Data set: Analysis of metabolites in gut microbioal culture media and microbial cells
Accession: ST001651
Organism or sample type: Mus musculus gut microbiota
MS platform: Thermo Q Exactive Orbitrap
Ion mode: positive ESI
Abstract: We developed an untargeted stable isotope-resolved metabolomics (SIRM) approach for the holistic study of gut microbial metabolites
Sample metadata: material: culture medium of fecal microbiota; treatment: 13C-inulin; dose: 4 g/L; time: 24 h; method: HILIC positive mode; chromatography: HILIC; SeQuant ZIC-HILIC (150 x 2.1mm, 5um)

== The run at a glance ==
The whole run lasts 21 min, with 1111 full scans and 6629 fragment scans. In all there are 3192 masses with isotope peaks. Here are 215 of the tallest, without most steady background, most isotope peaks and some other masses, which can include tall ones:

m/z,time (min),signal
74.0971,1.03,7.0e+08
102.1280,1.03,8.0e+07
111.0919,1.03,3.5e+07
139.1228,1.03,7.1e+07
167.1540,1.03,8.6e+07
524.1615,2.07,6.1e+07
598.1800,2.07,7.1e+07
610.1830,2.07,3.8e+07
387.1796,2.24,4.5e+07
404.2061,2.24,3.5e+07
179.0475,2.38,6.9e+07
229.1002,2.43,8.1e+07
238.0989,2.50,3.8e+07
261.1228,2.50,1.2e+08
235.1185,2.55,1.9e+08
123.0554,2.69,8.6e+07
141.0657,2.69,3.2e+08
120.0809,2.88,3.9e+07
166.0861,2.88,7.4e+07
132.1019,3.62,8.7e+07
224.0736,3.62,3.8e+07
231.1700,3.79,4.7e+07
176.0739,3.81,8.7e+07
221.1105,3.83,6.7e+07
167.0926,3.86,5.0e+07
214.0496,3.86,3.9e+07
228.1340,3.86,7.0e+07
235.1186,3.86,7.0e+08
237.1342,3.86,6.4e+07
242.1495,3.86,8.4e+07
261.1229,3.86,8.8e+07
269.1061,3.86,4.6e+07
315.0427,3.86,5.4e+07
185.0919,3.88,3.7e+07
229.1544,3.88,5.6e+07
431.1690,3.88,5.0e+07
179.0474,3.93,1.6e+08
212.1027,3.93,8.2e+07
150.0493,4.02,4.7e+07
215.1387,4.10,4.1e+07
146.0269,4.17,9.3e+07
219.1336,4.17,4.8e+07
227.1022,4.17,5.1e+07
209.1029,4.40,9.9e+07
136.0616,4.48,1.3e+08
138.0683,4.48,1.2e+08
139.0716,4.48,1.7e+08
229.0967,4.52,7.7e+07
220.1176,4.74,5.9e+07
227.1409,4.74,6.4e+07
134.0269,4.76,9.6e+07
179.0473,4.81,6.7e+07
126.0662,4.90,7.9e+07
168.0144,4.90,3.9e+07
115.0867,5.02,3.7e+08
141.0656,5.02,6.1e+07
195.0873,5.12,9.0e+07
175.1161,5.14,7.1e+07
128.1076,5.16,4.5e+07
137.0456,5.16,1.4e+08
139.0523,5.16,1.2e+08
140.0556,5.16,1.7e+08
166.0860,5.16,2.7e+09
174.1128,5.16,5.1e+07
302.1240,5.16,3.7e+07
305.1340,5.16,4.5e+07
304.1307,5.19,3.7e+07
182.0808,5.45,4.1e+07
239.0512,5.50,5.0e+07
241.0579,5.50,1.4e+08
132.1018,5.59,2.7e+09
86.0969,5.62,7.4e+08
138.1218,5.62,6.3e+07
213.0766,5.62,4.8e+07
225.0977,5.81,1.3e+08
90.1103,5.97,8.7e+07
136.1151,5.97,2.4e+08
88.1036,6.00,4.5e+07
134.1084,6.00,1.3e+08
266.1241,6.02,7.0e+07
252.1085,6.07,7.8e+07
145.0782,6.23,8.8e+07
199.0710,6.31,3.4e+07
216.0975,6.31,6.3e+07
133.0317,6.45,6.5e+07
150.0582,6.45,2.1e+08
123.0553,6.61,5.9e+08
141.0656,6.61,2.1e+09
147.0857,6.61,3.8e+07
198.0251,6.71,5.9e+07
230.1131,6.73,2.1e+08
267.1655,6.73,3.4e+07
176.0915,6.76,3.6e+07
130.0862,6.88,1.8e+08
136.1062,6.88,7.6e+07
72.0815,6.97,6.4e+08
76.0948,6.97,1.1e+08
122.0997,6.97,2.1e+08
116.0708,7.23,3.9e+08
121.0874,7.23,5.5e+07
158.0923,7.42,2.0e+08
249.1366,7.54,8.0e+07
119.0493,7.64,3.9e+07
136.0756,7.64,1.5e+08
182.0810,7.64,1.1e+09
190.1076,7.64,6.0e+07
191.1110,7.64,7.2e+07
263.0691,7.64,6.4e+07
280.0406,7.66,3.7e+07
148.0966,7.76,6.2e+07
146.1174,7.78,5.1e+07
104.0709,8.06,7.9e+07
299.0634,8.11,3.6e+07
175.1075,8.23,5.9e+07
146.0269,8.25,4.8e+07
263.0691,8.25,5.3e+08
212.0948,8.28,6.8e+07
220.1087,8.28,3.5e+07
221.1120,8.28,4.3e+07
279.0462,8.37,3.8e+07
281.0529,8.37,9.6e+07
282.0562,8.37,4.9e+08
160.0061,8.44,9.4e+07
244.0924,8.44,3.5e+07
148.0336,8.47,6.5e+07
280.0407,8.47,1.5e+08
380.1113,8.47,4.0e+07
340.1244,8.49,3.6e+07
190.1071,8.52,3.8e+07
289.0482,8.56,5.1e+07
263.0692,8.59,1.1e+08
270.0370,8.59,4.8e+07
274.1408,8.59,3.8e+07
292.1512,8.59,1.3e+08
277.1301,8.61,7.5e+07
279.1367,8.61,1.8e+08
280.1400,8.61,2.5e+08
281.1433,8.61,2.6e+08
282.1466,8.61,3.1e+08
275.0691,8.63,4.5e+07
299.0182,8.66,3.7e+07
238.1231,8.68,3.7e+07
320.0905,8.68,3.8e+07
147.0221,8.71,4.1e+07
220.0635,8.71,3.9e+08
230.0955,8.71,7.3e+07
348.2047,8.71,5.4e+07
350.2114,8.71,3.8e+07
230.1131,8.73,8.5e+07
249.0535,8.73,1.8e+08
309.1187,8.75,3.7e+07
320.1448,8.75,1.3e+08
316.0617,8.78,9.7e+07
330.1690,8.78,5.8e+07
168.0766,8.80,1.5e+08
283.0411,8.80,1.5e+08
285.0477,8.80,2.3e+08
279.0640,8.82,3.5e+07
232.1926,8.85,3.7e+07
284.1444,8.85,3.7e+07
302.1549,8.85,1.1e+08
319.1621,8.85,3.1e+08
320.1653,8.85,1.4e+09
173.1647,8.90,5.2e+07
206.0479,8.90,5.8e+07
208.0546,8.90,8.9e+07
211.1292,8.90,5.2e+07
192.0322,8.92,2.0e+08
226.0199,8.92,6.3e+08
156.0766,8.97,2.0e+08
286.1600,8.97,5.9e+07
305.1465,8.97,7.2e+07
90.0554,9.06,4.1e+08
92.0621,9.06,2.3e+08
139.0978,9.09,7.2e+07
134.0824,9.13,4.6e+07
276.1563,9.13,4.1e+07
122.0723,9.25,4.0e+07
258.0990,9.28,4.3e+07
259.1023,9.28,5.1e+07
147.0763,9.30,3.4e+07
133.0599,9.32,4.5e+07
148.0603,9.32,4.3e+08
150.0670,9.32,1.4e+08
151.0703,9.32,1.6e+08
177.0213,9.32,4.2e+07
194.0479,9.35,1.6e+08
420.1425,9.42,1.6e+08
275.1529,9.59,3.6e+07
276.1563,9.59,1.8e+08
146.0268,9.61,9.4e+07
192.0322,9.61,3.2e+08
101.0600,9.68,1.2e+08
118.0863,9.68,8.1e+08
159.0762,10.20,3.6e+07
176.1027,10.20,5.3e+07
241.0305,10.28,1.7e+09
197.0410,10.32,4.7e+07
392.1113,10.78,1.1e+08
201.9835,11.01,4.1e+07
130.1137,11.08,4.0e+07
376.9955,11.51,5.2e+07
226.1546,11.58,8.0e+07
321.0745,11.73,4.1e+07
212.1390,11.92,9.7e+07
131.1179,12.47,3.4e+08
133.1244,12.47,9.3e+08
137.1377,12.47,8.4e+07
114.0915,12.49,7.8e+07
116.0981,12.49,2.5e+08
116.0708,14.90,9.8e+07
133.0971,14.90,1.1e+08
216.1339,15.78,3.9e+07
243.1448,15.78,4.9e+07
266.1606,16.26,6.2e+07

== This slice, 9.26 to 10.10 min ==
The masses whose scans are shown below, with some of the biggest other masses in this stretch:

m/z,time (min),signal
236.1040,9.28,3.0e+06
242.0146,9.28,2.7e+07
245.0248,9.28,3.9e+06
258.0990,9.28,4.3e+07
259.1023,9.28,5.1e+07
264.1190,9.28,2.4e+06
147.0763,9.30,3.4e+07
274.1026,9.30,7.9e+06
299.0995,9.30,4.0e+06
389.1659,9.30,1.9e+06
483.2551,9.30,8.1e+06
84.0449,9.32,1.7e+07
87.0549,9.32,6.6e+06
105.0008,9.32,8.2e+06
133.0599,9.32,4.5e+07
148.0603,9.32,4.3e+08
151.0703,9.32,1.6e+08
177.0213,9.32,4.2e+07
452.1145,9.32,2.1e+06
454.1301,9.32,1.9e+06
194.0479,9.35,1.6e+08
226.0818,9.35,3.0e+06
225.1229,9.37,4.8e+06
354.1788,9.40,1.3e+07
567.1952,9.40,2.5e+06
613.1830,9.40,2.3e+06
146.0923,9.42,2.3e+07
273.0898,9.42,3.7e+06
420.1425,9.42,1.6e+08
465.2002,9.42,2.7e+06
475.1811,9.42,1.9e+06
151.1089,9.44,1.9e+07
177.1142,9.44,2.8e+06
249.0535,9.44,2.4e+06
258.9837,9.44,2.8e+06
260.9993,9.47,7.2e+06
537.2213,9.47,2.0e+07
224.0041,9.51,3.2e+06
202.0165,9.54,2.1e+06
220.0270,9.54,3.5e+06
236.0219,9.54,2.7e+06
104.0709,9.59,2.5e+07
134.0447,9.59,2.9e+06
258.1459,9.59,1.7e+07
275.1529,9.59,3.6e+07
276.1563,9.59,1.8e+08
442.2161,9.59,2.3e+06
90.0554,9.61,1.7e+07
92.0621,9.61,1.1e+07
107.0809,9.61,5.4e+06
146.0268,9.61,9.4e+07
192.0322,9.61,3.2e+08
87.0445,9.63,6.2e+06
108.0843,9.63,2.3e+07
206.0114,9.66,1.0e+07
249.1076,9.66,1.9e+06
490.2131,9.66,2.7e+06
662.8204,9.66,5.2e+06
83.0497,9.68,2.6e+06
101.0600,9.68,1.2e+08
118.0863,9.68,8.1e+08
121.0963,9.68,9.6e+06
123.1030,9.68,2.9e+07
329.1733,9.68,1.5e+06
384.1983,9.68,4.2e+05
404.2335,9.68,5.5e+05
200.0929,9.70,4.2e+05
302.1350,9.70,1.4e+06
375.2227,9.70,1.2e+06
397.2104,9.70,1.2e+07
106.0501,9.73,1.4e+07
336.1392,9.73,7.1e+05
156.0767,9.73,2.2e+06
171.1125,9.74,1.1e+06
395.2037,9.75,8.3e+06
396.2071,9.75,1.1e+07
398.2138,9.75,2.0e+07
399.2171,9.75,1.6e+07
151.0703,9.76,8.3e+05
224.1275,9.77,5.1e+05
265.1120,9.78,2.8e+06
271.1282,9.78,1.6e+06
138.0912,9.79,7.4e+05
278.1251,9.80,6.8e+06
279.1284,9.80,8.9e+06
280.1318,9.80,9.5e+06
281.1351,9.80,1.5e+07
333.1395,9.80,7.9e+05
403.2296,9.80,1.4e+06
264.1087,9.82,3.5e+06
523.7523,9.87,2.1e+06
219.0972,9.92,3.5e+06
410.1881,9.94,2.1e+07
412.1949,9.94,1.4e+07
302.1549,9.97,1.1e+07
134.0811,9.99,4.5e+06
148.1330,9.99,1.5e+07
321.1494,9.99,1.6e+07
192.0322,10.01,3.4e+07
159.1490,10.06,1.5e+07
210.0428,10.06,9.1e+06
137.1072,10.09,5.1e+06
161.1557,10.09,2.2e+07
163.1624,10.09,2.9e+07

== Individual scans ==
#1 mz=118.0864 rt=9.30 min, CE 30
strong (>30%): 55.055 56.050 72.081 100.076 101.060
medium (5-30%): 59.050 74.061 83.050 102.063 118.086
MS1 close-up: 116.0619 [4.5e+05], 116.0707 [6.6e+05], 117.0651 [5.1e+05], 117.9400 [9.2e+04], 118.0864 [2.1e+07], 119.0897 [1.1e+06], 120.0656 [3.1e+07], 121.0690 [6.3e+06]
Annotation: Level 3: C5H11NO2 | [M+H]+ | 5-aminopentanoate or isomer | NCCCCC(=O)O Ambiguous: 3-Amino-2,2-dimethylpropanoic acid (CC(C)(CN)C(=O)O) fits too. (Carboxylic acids and derivatives).
Peak formulas, by exact mass:
- 118.086 = C5H12NO2+ (precursor)
- 101.060 = C5H9O2+ (loss of NH3)
- 100.076 = C5H10NO+ (loss of H2O)
- 83.050 = C5H7O+ (loss of H2O + NH3)
- 72.081 = C4H10N+ (loss of CH2O2)
- 59.050 = C3H7O+ (loss of C2H5NO)
- 56.050 = C3H6N+ (loss of C2H6O2)
- 55.055 = C4H7+ (loss of CH5NO2)

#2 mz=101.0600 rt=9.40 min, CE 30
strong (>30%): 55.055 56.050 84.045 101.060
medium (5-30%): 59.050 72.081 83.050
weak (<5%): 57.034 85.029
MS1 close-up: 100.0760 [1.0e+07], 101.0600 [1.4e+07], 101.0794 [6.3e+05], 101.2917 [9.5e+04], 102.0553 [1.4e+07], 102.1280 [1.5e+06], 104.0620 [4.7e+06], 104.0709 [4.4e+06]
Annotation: Elutes with scan 1, and together they fit one molecule, C5H11NO2, as [M+H]+ there and [M+H-NH3]+ here. That would make the ion C5H9O2+.

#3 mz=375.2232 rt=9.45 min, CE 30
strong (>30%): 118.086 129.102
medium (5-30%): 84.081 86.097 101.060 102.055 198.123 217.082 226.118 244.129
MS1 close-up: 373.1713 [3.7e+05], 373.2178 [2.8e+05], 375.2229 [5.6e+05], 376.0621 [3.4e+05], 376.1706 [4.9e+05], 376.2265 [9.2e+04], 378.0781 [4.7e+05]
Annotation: Likely formula C16H30N4O6 ([M+H]+, ion C16H31N4O6+). (p = 0.98).
Peak formulas, by exact mass:
- 244.129 = C10H18N3O4+
- 226.118 = C10H16N3O3+
- 217.082 = C8H13N2O5+
- 198.123 = C9H16N3O2+
- 129.102 = C6H13N2O+
- 118.086 = C5H12NO2+
- 102.055 = C4H8NO2+
- 101.060 = C5H9O2+
- 86.097 = C5H12N+
- 84.081 = C5H10N+

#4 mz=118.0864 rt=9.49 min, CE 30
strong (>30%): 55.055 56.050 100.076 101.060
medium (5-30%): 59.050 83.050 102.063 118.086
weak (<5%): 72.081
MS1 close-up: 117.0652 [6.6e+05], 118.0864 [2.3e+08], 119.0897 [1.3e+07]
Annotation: C5H11NO2, [M+H]+: 5-aminopentanoate or an isomer (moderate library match). NCCCCC(=O)O The spectrum does not separate it from 3-Amino-2,2-dimethylpropanoic acid (CC(C)(CN)C(=O)O). Class: Organic acids and derivatives / Carboxylic acids and derivatives.
Peak formulas, by exact mass:
- 118.086 = C5H12NO2+ (precursor)
- 101.060 = C5H9O2+ (loss of NH3)
- 100.076 = C5H10NO+ (loss of H2O)
- 83.050 = C5H7O+ (loss of H2O + NH3)
- 72.081 = C4H10N+ (loss of CH2O2)
- 59.050 = C3H7O+ (loss of C2H5NO)
- 56.050 = C3H6N+ (loss of C2H6O2)
- 55.055 = C4H7+ (loss of CH5NO2)

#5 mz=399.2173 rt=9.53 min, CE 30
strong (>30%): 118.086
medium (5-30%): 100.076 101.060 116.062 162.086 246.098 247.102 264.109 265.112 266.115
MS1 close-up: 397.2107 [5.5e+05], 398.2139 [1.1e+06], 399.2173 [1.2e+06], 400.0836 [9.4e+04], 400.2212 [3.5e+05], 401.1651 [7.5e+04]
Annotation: Low-mass fragments fit 118.086 C5H12NO2+, 101.060 C5H9O2+, 100.076 C5H10NO+. No formula scored well. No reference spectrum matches.

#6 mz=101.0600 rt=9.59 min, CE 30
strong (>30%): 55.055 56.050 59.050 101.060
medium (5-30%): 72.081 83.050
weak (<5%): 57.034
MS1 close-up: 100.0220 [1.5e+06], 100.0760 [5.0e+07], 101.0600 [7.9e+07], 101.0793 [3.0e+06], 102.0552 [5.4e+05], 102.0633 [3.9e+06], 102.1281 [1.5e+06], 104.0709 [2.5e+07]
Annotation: This mass peaks at the same time as that of scan 1, and together they fit one molecule, C5H11NO2, as [M+H]+ there and [M+H-NH3]+ here. So this ion is probably C5H9O2+.
Possible structures for C5H8O2 [M+H]+ (probability):
- 5-valerolactone, O=C1CCCCO1, p=0.36
- 4-pentenoic acid, C=CCCC(=O)O, p=0.05
- Gamma-Valerolactone, CC1CCC(=O)O1, p=0.05
- Glutaraldehyde, O=CCCCC=O, p=0.03
- other, p=0.51
Peak formulas, by exact mass:
- 101.060 = C5H9O2+ (precursor)
- 83.050 = C5H7O+ (loss of H2O)
- 59.050 = C3H7O+ (loss of C2H2O)
- 57.034 = C3H5O+ (loss of C2H4O)
- 55.055 = C4H7+ (loss of CH2O2)

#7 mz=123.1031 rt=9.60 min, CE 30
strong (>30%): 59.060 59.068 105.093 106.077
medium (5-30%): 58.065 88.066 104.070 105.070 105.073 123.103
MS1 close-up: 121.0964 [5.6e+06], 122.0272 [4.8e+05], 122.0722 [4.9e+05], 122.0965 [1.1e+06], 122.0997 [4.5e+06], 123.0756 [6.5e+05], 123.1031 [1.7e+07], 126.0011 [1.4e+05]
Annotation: Neutral losses: NH3 to 106.077, H2O to 105.093, H2O + NH3 to 88.066. Low-mass fragments fit 58.065 C3H8N+. No formula scored well. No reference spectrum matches.

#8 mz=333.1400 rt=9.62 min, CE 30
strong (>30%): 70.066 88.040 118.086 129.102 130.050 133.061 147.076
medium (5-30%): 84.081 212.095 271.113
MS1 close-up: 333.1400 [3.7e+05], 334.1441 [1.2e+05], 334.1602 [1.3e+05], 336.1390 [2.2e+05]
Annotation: Low-mass fragments fit 147.076 C5H11N2O3+, 130.050 C5H8NO3+, 129.102 C6H13N2O+, 118.086 C5H12NO2+, 88.040 C3H6NO2+, 84.081 C5H10N+, 70.066 C4H8N+. Often a marker: 84.081 (lysine or pipecolate immonium), 70.066 (proline immonium); isomers are possible. No formula scored well. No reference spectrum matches.

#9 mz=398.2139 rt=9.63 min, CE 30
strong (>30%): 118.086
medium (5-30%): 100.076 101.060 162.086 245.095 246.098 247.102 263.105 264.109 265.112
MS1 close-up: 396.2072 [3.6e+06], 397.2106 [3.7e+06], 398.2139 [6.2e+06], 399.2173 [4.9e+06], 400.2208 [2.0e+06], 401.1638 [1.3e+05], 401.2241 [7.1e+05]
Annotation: Low-mass fragments fit 118.086 C5H12NO2+, 101.060 C5H9O2+, 100.076 C5H10NO+. No formula scored well. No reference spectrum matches.

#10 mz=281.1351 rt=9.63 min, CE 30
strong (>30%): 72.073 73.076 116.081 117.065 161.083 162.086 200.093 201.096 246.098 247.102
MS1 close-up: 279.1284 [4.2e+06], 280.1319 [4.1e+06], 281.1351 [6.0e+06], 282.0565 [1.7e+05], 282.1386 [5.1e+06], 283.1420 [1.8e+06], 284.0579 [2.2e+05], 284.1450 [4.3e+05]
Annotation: Neutral losses: H2O + NH3 to 246.098. Low-mass fragments fit 73.076 C3H9N2+. No formula scored well. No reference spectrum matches.

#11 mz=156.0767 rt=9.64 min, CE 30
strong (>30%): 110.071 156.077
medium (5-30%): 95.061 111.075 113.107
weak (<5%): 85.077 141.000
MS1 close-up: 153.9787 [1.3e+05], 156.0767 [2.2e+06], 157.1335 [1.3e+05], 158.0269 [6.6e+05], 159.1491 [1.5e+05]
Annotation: Ion formula C6H10N3O2+; adduct and structure open. (p = 1.00). Likely class: Carboxylic acids and derivatives.
Peak formulas, by exact mass:
- 156.077 = C6H10N3O2+ (precursor)
- 110.071 = C5H8N3+ (loss of CH2O2)
- 95.061 = C5H7N2+ (loss of CH3NO2)

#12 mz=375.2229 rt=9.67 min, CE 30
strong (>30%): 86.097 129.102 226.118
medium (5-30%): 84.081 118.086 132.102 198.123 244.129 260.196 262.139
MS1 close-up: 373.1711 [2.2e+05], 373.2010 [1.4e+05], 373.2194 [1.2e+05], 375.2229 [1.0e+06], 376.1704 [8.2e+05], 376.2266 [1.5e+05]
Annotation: Likely formula C16H30N4O6 ([M+H]+, ion C16H31N4O6+). (p = 0.98).
Peak formulas, by exact mass:
- 262.139 = C10H20N3O5+
- 260.196 = C12H26N3O3+
- 244.129 = C10H18N3O4+
- 226.118 = C10H16N3O3+
- 198.123 = C9H16N3O2+
- 132.102 = C6H14NO2+
- 129.102 = C6H13N2O+
- 118.086 = C5H12NO2+
- 86.097 = C5H12N+
- 84.081 = C5H10N+

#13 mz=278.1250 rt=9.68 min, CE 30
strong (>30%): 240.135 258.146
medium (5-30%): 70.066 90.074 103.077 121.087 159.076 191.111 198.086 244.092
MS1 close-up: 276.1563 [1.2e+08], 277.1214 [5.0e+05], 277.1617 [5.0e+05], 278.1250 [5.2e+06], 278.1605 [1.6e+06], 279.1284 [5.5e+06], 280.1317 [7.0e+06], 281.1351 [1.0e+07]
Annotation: Low-mass fragments fit 159.076 C6H11N2O3+, 70.066 C4H8N+. No formula scored well. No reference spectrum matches.

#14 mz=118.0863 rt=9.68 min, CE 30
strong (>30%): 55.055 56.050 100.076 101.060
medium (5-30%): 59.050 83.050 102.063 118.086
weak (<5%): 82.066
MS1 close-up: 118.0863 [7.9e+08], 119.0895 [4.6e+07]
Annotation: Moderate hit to 5-aminopentanoate, C(N)CCCC(=O)O; C5H11NO2 as [M+H]+. The formula is firmer than the structure. Alternative with the same formula: 3-Amino-2,2-dimethylpropanoic acid (CC(C)(CN)C(=O)O). Class: Carboxylic acids and derivatives.
Peak formulas, by exact mass:
- 118.086 = C5H12NO2+ (precursor)
- 101.060 = C5H9O2+ (loss of NH3)
- 100.076 = C5H10NO+ (loss of H2O)
- 83.050 = C5H7O+ (loss of H2O + NH3)
- 82.066 = C5H8N+ (loss of 2 H2O)
- 59.050 = C3H7O+ (loss of C2H5NO)
- 56.050 = C3H6N+ (loss of C2H6O2)
- 55.055 = C4H7+ (loss of CH5NO2)

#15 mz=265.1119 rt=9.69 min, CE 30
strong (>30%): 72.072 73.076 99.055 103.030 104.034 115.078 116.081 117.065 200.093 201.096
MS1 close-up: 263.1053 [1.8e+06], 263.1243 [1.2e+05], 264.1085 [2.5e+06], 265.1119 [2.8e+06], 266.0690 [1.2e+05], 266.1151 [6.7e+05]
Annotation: Neutral losses: CH2O2 + H2O to 201.096. Low-mass fragments fit 99.055 C4H7N2O+, 73.076 C3H9N2+. No formula scored well. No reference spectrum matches.

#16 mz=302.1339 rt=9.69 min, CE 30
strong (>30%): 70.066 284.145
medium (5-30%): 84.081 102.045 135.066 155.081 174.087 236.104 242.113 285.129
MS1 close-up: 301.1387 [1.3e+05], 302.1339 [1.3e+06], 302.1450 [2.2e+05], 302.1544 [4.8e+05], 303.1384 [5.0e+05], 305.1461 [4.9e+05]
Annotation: Neutral losses: C2H4O2 to 242.113. Low-mass fragments fit 174.087 C6H12N3O3+, 135.066 C6H7N4+, 84.081 C5H10N+, 70.066 C4H8N+. Often a marker: 70.066 (proline immonium); isomers are possible. No formula scored well. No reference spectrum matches.

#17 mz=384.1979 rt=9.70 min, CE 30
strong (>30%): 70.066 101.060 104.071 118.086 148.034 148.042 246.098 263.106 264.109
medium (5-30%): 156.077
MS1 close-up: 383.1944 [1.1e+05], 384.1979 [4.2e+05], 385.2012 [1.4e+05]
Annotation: Low-mass fragments fit 156.077 C6H10N3O2+, 118.086 C5H12NO2+, 104.071 C4H10NO2+, 101.060 C5H9O2+, 70.066 C4H8N+. Often a marker: 70.066 (proline immonium); isomers are possible. No formula scored well. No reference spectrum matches.

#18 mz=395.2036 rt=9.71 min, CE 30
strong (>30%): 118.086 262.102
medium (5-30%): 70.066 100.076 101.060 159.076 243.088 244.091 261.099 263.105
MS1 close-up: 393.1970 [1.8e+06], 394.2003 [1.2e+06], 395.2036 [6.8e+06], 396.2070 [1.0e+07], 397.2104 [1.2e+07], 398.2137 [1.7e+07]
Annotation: Low-mass fragments fit 159.076 C6H11N2O3+, 118.086 C5H12NO2+, 101.060 C5H9O2+, 100.076 C5H10NO+, 70.066 C4H8N+. No formula scored well. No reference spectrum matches.

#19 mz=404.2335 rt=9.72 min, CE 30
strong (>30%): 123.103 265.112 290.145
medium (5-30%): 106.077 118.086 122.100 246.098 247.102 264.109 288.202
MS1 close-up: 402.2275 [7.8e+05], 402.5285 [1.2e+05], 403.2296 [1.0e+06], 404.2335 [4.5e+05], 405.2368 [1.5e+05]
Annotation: Best ion formula, uncertain: C16H31N6O6+. The selected precursor is its M+1 isotope peak.

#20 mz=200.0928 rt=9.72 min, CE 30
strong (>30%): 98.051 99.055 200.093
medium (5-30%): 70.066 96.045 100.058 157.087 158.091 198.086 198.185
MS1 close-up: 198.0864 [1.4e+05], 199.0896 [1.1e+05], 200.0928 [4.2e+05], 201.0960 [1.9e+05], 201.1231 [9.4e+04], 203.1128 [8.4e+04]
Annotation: Neutral losses: HNCO to 157.087. Low-mass fragments fit 96.045 C5H6NO+, 70.066 C4H8N+. Often a marker: 70.066 (proline immonium); isomers are possible. No formula scored well. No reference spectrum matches.

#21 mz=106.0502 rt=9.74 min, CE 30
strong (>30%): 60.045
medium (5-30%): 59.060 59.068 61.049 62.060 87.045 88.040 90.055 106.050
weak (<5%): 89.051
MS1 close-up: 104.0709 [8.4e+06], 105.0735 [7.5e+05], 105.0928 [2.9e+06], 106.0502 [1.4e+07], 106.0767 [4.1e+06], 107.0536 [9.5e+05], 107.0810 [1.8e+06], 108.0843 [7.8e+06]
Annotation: Tentatively SERINE, NC(CO)C(=O)O (C3H7NO3, [M+H]+). The call may need more than this one scan. (p = 0.51).
Possible structures for C3H7NO3 [M+H]+ (probability):
- SERINE, NC(CO)C(=O)O, p=0.51
- other, p=0.49
Peak formulas, by exact mass:
- 106.050 = C3H8NO3+ (precursor)
- 88.040 = C3H6NO2+ (loss of H2O)
- 62.060 = C2H8NO+ (loss of CO2)
- 60.045 = C2H6NO+ (loss of CH2O2)

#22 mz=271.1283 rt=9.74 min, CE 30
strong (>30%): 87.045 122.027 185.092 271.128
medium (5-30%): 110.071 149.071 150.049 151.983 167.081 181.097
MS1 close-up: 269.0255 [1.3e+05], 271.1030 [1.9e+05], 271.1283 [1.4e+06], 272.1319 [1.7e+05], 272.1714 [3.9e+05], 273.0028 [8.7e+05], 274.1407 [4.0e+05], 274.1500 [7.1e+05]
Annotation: Low-mass fragments fit 110.071 C5H8N3+, 87.045 C4H7O2+. Often a marker: 110.071 (histidine immonium); isomers are possible. No formula scored well. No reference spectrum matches.

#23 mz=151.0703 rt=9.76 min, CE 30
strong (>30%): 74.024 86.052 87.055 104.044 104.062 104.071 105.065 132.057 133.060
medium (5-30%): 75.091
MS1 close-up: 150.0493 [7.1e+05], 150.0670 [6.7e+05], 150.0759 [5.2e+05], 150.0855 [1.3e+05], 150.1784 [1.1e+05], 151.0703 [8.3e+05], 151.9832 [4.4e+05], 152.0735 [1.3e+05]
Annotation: Neutral losses: H2O to 133.060, CH2O2 to 105.065, CH2O2 + H2O to 87.055. Low-mass fragments fit 105.065 C3H9N2O2+, 104.071 C4H10NO2+, 87.055 C3H7N2O+, 75.091 C3H11N2+, 74.024 C2H4NO2+. No formula scored well. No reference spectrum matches.

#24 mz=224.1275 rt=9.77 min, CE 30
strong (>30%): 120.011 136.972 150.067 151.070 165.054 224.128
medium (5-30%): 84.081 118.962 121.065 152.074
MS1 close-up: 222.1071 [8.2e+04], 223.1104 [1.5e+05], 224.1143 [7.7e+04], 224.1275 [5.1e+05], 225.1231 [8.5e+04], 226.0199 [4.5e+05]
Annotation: Ion formula C12H18NO3+; adduct and structure open. A better scan would help confirm this.

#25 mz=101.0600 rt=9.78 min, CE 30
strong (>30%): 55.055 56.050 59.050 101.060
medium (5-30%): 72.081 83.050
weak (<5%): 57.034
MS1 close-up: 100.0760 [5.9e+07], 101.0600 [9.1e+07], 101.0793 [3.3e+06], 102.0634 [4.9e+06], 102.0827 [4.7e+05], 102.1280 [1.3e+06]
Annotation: This mass peaks at the same time as that of scan 1, and together they fit one molecule, C5H11NO2, as [M+H]+ there and [M+H-NH3]+ here. The ion is then C5H9O2+.
Peak formulas, by exact mass:
- 101.060 = C5H9O2+ (precursor)
- 83.050 = C5H7O+ (loss of H2O)
- 59.050 = C3H7O+ (loss of C2H2O)
- 57.034 = C3H5O+ (loss of C2H4O)
- 55.055 = C4H7+ (loss of CH2O2)

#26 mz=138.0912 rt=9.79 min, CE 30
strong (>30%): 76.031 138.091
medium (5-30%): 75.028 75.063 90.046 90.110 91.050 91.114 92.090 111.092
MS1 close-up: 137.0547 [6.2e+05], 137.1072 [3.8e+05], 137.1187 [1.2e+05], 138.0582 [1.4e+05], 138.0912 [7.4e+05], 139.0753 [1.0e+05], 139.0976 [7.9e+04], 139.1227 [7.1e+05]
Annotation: Likely formula C8H11NO ([M+H]+, ion C8H12NO+).

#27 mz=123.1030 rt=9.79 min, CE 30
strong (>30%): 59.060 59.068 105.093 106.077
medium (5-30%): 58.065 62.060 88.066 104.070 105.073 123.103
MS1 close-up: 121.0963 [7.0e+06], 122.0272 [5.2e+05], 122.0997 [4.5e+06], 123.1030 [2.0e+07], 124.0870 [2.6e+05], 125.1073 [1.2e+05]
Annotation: Neutral losses: NH3 to 106.077, H2O to 105.093, H2O + NH3 to 88.066. Low-mass fragments fit 58.065 C3H8N+. No formula scored well. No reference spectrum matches.

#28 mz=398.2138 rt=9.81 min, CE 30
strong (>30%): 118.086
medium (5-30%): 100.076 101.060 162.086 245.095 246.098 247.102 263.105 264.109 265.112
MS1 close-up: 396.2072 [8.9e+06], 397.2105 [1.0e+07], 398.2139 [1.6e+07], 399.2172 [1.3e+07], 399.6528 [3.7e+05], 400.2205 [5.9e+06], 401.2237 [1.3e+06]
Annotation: Low-mass fragments fit 118.086 C5H12NO2+, 101.060 C5H9O2+, 100.076 C5H10NO+. No formula scored well. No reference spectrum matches.

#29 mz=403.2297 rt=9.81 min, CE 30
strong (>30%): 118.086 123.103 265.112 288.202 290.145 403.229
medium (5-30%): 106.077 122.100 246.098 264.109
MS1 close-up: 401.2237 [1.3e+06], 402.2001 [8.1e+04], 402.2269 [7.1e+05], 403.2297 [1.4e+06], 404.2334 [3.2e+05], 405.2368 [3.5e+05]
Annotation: Best ion formula, uncertain: C16H31N6O6+. The call may need more than this one scan. (p = 0.83).
Peak formulas, by exact mass:
- 403.229 = C16H31N6O6+ (precursor)
- 290.145 = C10H20N5O5+
- 288.202 = C12H26N5O3+
- 246.098 = C10H16NO6+
- 118.086 = C5H12NO2+

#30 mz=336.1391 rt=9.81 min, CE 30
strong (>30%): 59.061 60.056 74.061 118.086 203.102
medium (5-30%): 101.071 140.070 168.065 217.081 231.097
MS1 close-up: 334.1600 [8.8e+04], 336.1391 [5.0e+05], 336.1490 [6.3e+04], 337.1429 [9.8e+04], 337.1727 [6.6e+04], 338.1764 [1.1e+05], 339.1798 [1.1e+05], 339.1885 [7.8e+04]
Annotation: Low-mass fragments fit 140.070 C7H10NO2+, 118.086 C5H12NO2+, 101.071 C4H9N2O+, 74.061 C3H8NO+. No formula scored well. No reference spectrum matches.

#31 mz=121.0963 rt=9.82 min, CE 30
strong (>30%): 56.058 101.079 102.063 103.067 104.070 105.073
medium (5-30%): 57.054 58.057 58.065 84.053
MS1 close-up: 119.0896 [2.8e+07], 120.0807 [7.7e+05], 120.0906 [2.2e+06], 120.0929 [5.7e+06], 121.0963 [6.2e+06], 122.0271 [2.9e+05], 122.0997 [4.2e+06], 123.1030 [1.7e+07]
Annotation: Neutral losses: NH3 to 104.070. Low-mass fragments fit 104.070 C4H10NO2+, 58.065 C3H8N+. No formula scored well. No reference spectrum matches.

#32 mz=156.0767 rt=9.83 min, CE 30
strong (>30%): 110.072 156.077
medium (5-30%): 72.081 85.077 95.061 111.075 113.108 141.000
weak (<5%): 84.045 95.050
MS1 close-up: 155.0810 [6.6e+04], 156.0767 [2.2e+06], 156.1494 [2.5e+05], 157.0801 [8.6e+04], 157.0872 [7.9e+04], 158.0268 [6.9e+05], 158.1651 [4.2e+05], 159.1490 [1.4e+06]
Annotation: [M+H]+ of C6H9N3O2, probably histidine, NC(Cc1c[nH]cn1)C(=O)O. (p = 0.89). Likely class: Carboxylic acids and derivatives.
Possible structures for C6H9N3O2 [M+H]+ (probability):
- histidine, NC(Cc1c[nH]cn1)C(=O)O, p=0.89
- other, p=0.11
Peak formulas, by exact mass:
- 156.077 = C6H10N3O2+ (precursor)
- 110.072 = C5H8N3+ histidine immonium
- 95.061 = C5H7N2+ (loss of CH3NO2)
- 85.077 = C4H9N2+ (loss of C2HNO2)
- 72.081 = C4H10N+ (loss of C2N2O2)

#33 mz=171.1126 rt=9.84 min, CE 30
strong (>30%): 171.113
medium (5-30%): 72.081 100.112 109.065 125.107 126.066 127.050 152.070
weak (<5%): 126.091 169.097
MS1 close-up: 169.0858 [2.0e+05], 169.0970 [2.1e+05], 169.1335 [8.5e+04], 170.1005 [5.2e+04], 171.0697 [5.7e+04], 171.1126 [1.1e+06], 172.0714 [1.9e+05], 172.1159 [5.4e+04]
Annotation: Ion formula C8H15N2O2+; adduct and structure open. (p = 0.99).
Peak formulas, by exact mass:
- 171.113 = C8H15N2O2+ (precursor)
- 127.050 = C5H7N2O2+ (loss of C3H8)
- 126.091 = C7H12NO+ (loss of CH3NO)
- 125.107 = C7H13N2+ (loss of CH2O2)
- 109.065 = C7H9O+ (loss of CH6N2O)
- 100.112 = C6H14N+ (loss of C2HNO2)
- 72.081 = C4H10N+ (loss of C4H5NO2)

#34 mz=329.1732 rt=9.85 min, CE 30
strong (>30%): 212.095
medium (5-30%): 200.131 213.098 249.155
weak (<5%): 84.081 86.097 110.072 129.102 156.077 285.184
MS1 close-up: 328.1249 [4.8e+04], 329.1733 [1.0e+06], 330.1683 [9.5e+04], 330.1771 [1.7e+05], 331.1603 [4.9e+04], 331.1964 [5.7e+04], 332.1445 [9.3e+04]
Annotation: Neutral losses: C5H7NO3 to 200.131. Formula candidates: C14H26N4O3P+ 0.26. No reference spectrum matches.

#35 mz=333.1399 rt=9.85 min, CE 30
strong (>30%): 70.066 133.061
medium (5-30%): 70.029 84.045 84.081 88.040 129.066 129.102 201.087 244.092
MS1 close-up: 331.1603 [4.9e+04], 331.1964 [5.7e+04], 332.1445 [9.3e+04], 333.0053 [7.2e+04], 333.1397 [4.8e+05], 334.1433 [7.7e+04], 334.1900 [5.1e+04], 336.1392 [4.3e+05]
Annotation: Best ion formula, uncertain: C12H21N4O7+. (p = 0.59).
Possible structures for C12H20N4O7 [M+H]+ (probability):
- Ala-Glu-Asn, CC(N)C(=O)NC(CCC(=O)O)C(=O)NC(CC(N)=O)C(=O)O, p=0.10
- Asp-Gln-Ala, CC(NC(=O)C(CCC(N)=O)NC(=O)C(N)CC(=O)O)C(=O)O, p=0.08
- other, p=0.82
Peak formulas, by exact mass:
- 244.092 = C9H14N3O5+ (loss of C3H7NO2)
- 201.087 = C8H13N2O4+
- 133.061 = C4H9N2O3+
- 129.102 = C6H13N2O+
- 129.066 = C5H9N2O2+
- 88.040 = C3H6NO2+
- 84.081 = C5H10N+
- 84.045 = C4H6NO+
- 70.066 = C4H8N+
- 70.029 = C3H4NO+

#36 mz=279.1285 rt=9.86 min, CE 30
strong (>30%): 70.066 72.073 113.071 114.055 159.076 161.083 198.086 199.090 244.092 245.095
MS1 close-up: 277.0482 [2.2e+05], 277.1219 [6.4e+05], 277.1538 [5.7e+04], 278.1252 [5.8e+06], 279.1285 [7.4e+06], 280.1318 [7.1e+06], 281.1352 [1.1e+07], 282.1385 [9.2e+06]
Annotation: Neutral losses: H2O + NH3 to 244.092. Low-mass fragments fit 159.076 C6H11N2O3+, 114.055 C5H8NO2+, 113.071 C5H9N2O+, 70.066 C4H8N+. Often a marker: 70.066 (proline immonium); isomers are possible. No formula scored well. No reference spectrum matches.

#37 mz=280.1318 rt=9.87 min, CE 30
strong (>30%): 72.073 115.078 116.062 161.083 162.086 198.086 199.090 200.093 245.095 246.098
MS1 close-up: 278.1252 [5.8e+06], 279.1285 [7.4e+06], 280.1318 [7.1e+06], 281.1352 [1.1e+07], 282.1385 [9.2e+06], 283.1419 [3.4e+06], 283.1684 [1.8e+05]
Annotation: Neutral losses: H2O + NH3 to 245.095. No formula scored well. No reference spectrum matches.

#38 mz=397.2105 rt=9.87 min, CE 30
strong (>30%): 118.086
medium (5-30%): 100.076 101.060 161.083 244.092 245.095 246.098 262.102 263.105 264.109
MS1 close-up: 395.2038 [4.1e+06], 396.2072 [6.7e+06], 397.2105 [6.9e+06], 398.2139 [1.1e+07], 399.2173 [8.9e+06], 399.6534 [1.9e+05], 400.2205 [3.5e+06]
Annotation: Low-mass fragments fit 118.086 C5H12NO2+, 101.060 C5H9O2+, 100.076 C5H10NO+. No formula scored well. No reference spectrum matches.

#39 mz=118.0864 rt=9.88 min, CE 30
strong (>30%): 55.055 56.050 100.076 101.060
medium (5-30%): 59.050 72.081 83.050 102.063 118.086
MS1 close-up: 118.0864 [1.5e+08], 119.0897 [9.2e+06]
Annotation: Level 3: C5H11NO2 | [M+H]+ | 5-aminopentanoate or isomer | NCCCCC(=O)O Ambiguous: 3-Amino-2,2-dimethylpropanoic acid (CC(C)(CN)C(=O)O) fits too. (Carboxylic acids and derivatives).
Peak formulas, by exact mass:
- 118.086 = C5H12NO2+ (precursor)
- 101.060 = C5H9O2+ (loss of NH3)
- 100.076 = C5H10NO+ (loss of H2O)
- 83.050 = C5H7O+ (loss of H2O + NH3)
- 72.081 = C4H10N+ (loss of CH2O2)
- 59.050 = C3H7O+ (loss of C2H5NO)
- 56.050 = C3H6N+ (loss of C2H6O2)
- 55.055 = C4H7+ (loss of CH5NO2)

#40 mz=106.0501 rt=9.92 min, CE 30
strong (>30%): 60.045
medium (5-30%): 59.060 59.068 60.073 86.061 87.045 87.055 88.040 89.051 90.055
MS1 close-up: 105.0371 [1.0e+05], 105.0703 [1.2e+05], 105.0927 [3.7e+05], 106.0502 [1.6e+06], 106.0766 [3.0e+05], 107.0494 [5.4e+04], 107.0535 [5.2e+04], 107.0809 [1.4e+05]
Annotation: Tentatively SERINE, NC(CO)C(=O)O (C3H7NO3, [M+H]+). The call may need more than this one scan. (p = 0.56).
Possible structures for C3H7NO3 [M+H]+ (probability):
- SERINE, NC(CO)C(=O)O, p=0.56
- other, p=0.44
Peak formulas, by exact mass:
- 88.040 = C3H6NO2+ (loss of H2O)
- 60.045 = C2H6NO+ (loss of CH2O2)

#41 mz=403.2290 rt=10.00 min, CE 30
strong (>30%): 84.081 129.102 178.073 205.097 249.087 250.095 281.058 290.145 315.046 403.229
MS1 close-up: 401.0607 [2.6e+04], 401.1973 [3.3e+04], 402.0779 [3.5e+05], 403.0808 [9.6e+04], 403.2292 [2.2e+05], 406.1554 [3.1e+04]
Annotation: Best ion formula, uncertain: C16H31N6O6+. The call may need more than this one scan. (p = 0.63).
Peak formulas, by exact mass:
- 403.229 = C16H31N6O6+ (precursor)
- 290.145 = C10H20N5O5+
- 205.097 = C11H13N2O2+
- 178.073 = C7H8N5O+
- 129.102 = C6H13N2O+
- 84.081 = C5H10N+

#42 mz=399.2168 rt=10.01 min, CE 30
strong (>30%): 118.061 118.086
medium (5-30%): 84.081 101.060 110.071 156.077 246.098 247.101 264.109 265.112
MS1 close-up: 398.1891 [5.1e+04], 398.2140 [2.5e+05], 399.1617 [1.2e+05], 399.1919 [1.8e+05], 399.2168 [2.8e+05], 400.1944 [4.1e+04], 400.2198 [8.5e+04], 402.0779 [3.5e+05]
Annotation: Low-mass fragments fit 156.077 C6H10N3O2+, 118.086 C5H12NO2+, 110.071 C5H8N3+, 101.060 C5H9O2+, 84.081 C5H10N+. No formula scored well. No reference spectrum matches. The spectrum may be mixed.

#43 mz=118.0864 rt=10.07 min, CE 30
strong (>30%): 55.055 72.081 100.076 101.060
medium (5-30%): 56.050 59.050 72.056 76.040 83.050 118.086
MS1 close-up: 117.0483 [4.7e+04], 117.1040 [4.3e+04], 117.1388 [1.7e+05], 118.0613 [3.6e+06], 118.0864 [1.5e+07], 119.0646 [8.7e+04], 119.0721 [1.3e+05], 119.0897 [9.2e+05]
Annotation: Formula C5H11NO2, ion [M+H]+. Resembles 5-aminopentanoate (NCCCCC(=O)O) but not peak for peak; possibly an isomer. The isomer 3-Amino-2,2-dimethylpropanoic acid (CC(C)(CN)C(=O)O) fits about as well. Class: Carboxylic acids and derivatives.
Peak formulas, by exact mass:
- 118.086 = C5H12NO2+ (precursor)
- 101.060 = C5H9O2+ (loss of NH3)
- 100.076 = C5H10NO+ (loss of H2O)
- 83.050 = C5H7O+ (loss of H2O + NH3)
- 72.081 = C4H10N+ (loss of CH2O2)
- 59.050 = C3H7O+ (loss of C2H5NO)
- 56.050 = C3H6N+ (loss of C2H6O2)
- 55.055 = C4H7+ (loss of CH5NO2)

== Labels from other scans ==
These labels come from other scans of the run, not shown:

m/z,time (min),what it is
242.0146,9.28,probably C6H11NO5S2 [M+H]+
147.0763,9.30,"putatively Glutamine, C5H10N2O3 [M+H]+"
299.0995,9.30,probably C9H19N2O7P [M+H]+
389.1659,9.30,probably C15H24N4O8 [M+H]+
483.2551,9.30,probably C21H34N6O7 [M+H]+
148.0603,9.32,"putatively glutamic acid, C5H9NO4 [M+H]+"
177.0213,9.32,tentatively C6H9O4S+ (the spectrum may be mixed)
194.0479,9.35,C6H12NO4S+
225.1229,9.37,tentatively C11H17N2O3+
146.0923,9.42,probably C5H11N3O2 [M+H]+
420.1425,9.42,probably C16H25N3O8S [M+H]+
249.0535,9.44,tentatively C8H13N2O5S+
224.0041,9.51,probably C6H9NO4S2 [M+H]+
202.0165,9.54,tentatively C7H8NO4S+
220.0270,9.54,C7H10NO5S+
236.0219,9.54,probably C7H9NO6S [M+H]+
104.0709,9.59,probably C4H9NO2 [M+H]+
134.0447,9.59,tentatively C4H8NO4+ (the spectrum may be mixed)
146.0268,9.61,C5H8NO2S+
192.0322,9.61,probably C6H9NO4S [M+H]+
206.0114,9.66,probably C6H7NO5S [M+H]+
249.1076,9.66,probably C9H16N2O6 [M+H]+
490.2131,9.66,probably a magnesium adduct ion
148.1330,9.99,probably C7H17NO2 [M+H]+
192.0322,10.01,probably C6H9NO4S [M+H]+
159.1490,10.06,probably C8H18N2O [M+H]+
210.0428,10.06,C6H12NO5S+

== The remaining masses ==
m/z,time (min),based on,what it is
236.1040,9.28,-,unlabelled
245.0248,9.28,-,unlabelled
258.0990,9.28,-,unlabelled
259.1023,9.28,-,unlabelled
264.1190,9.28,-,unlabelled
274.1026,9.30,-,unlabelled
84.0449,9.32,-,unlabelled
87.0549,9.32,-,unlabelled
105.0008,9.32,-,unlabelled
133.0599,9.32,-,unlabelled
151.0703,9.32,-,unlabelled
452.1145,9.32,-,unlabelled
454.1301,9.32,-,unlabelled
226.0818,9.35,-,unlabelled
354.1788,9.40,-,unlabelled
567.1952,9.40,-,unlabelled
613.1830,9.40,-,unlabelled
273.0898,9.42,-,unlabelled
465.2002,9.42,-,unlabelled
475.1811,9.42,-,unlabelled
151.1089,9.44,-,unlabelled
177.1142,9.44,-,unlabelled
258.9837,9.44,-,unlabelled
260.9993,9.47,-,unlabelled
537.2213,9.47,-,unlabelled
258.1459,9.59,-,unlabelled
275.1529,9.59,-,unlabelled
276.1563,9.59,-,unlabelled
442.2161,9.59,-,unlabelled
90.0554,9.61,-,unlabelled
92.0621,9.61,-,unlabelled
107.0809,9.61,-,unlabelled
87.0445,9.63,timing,probably [M+H-NH3]+ of the molecule that gives 104.0709 (C4H9NO2)
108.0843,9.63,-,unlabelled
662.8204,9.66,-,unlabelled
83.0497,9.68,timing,probably an in-source fragment of the molecule that gives 118.0863 (tentatively 5-aminopentanoate or an isomer)
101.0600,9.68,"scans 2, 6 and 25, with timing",probably [M+H-NH3]+ of the molecule that gives 118.0863 (tentatively 5-aminopentanoate or an isomer)
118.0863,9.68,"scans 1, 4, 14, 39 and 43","tentatively 5-aminopentanoate or an isomer, C5H11NO2 [M+H]+"
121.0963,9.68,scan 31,unlabelled
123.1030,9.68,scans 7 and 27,unlabelled
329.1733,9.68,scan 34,unlabelled
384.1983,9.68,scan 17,unlabelled
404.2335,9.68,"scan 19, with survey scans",probably an isotope peak of 403.2296
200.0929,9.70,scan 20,unlabelled
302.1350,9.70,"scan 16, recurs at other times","unlabelled (perhaps background, or a peak's tail)"
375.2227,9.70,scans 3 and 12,probably C16H30N4O6 [M+H]+
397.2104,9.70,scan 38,unlabelled
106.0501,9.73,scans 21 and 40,"tentatively SERINE, C3H7NO3 [M+H]+"
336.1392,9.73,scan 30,unlabelled
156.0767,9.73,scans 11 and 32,"likely histidine, C6H9N3O2 [M+H]+"
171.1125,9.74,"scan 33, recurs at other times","C8H15N2O2+ (perhaps background, or a peak's tail)"
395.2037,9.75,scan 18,unlabelled
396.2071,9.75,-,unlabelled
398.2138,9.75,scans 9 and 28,unlabelled
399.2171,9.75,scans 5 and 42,unlabelled
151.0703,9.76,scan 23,unlabelled
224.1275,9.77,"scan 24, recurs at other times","probably C12H18NO3+ (perhaps background, or a peak's tail)"
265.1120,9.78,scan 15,unlabelled
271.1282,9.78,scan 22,unlabelled
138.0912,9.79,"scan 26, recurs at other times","probably C8H11NO [M+H]+ (perhaps background, or a peak's tail)"
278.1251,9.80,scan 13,unlabelled
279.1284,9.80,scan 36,unlabelled
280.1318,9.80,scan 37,unlabelled
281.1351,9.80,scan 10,unlabelled
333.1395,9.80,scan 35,tentatively C12H21N4O7+
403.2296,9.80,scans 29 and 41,tentatively C16H31N6O6+
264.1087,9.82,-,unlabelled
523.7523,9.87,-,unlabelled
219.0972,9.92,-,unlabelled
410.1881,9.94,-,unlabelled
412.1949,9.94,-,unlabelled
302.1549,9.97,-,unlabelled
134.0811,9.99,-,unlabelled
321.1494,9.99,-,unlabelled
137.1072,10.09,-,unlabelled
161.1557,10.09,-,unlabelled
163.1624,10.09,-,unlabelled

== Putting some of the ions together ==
- At 9.59 min, 2 masses probably come from one molecule, C4H9NO2: 104.0709 [M+H]+ and 87.0445 [M+H-NH3]+.
- At 9.68 min, 3 masses probably come from one molecule, tentatively 5-aminopentanoate or an isomer (C5H11NO2): 118.0863 [M+H]+, 101.0600 [M+H-NH3]+ and 83.0497 fragment.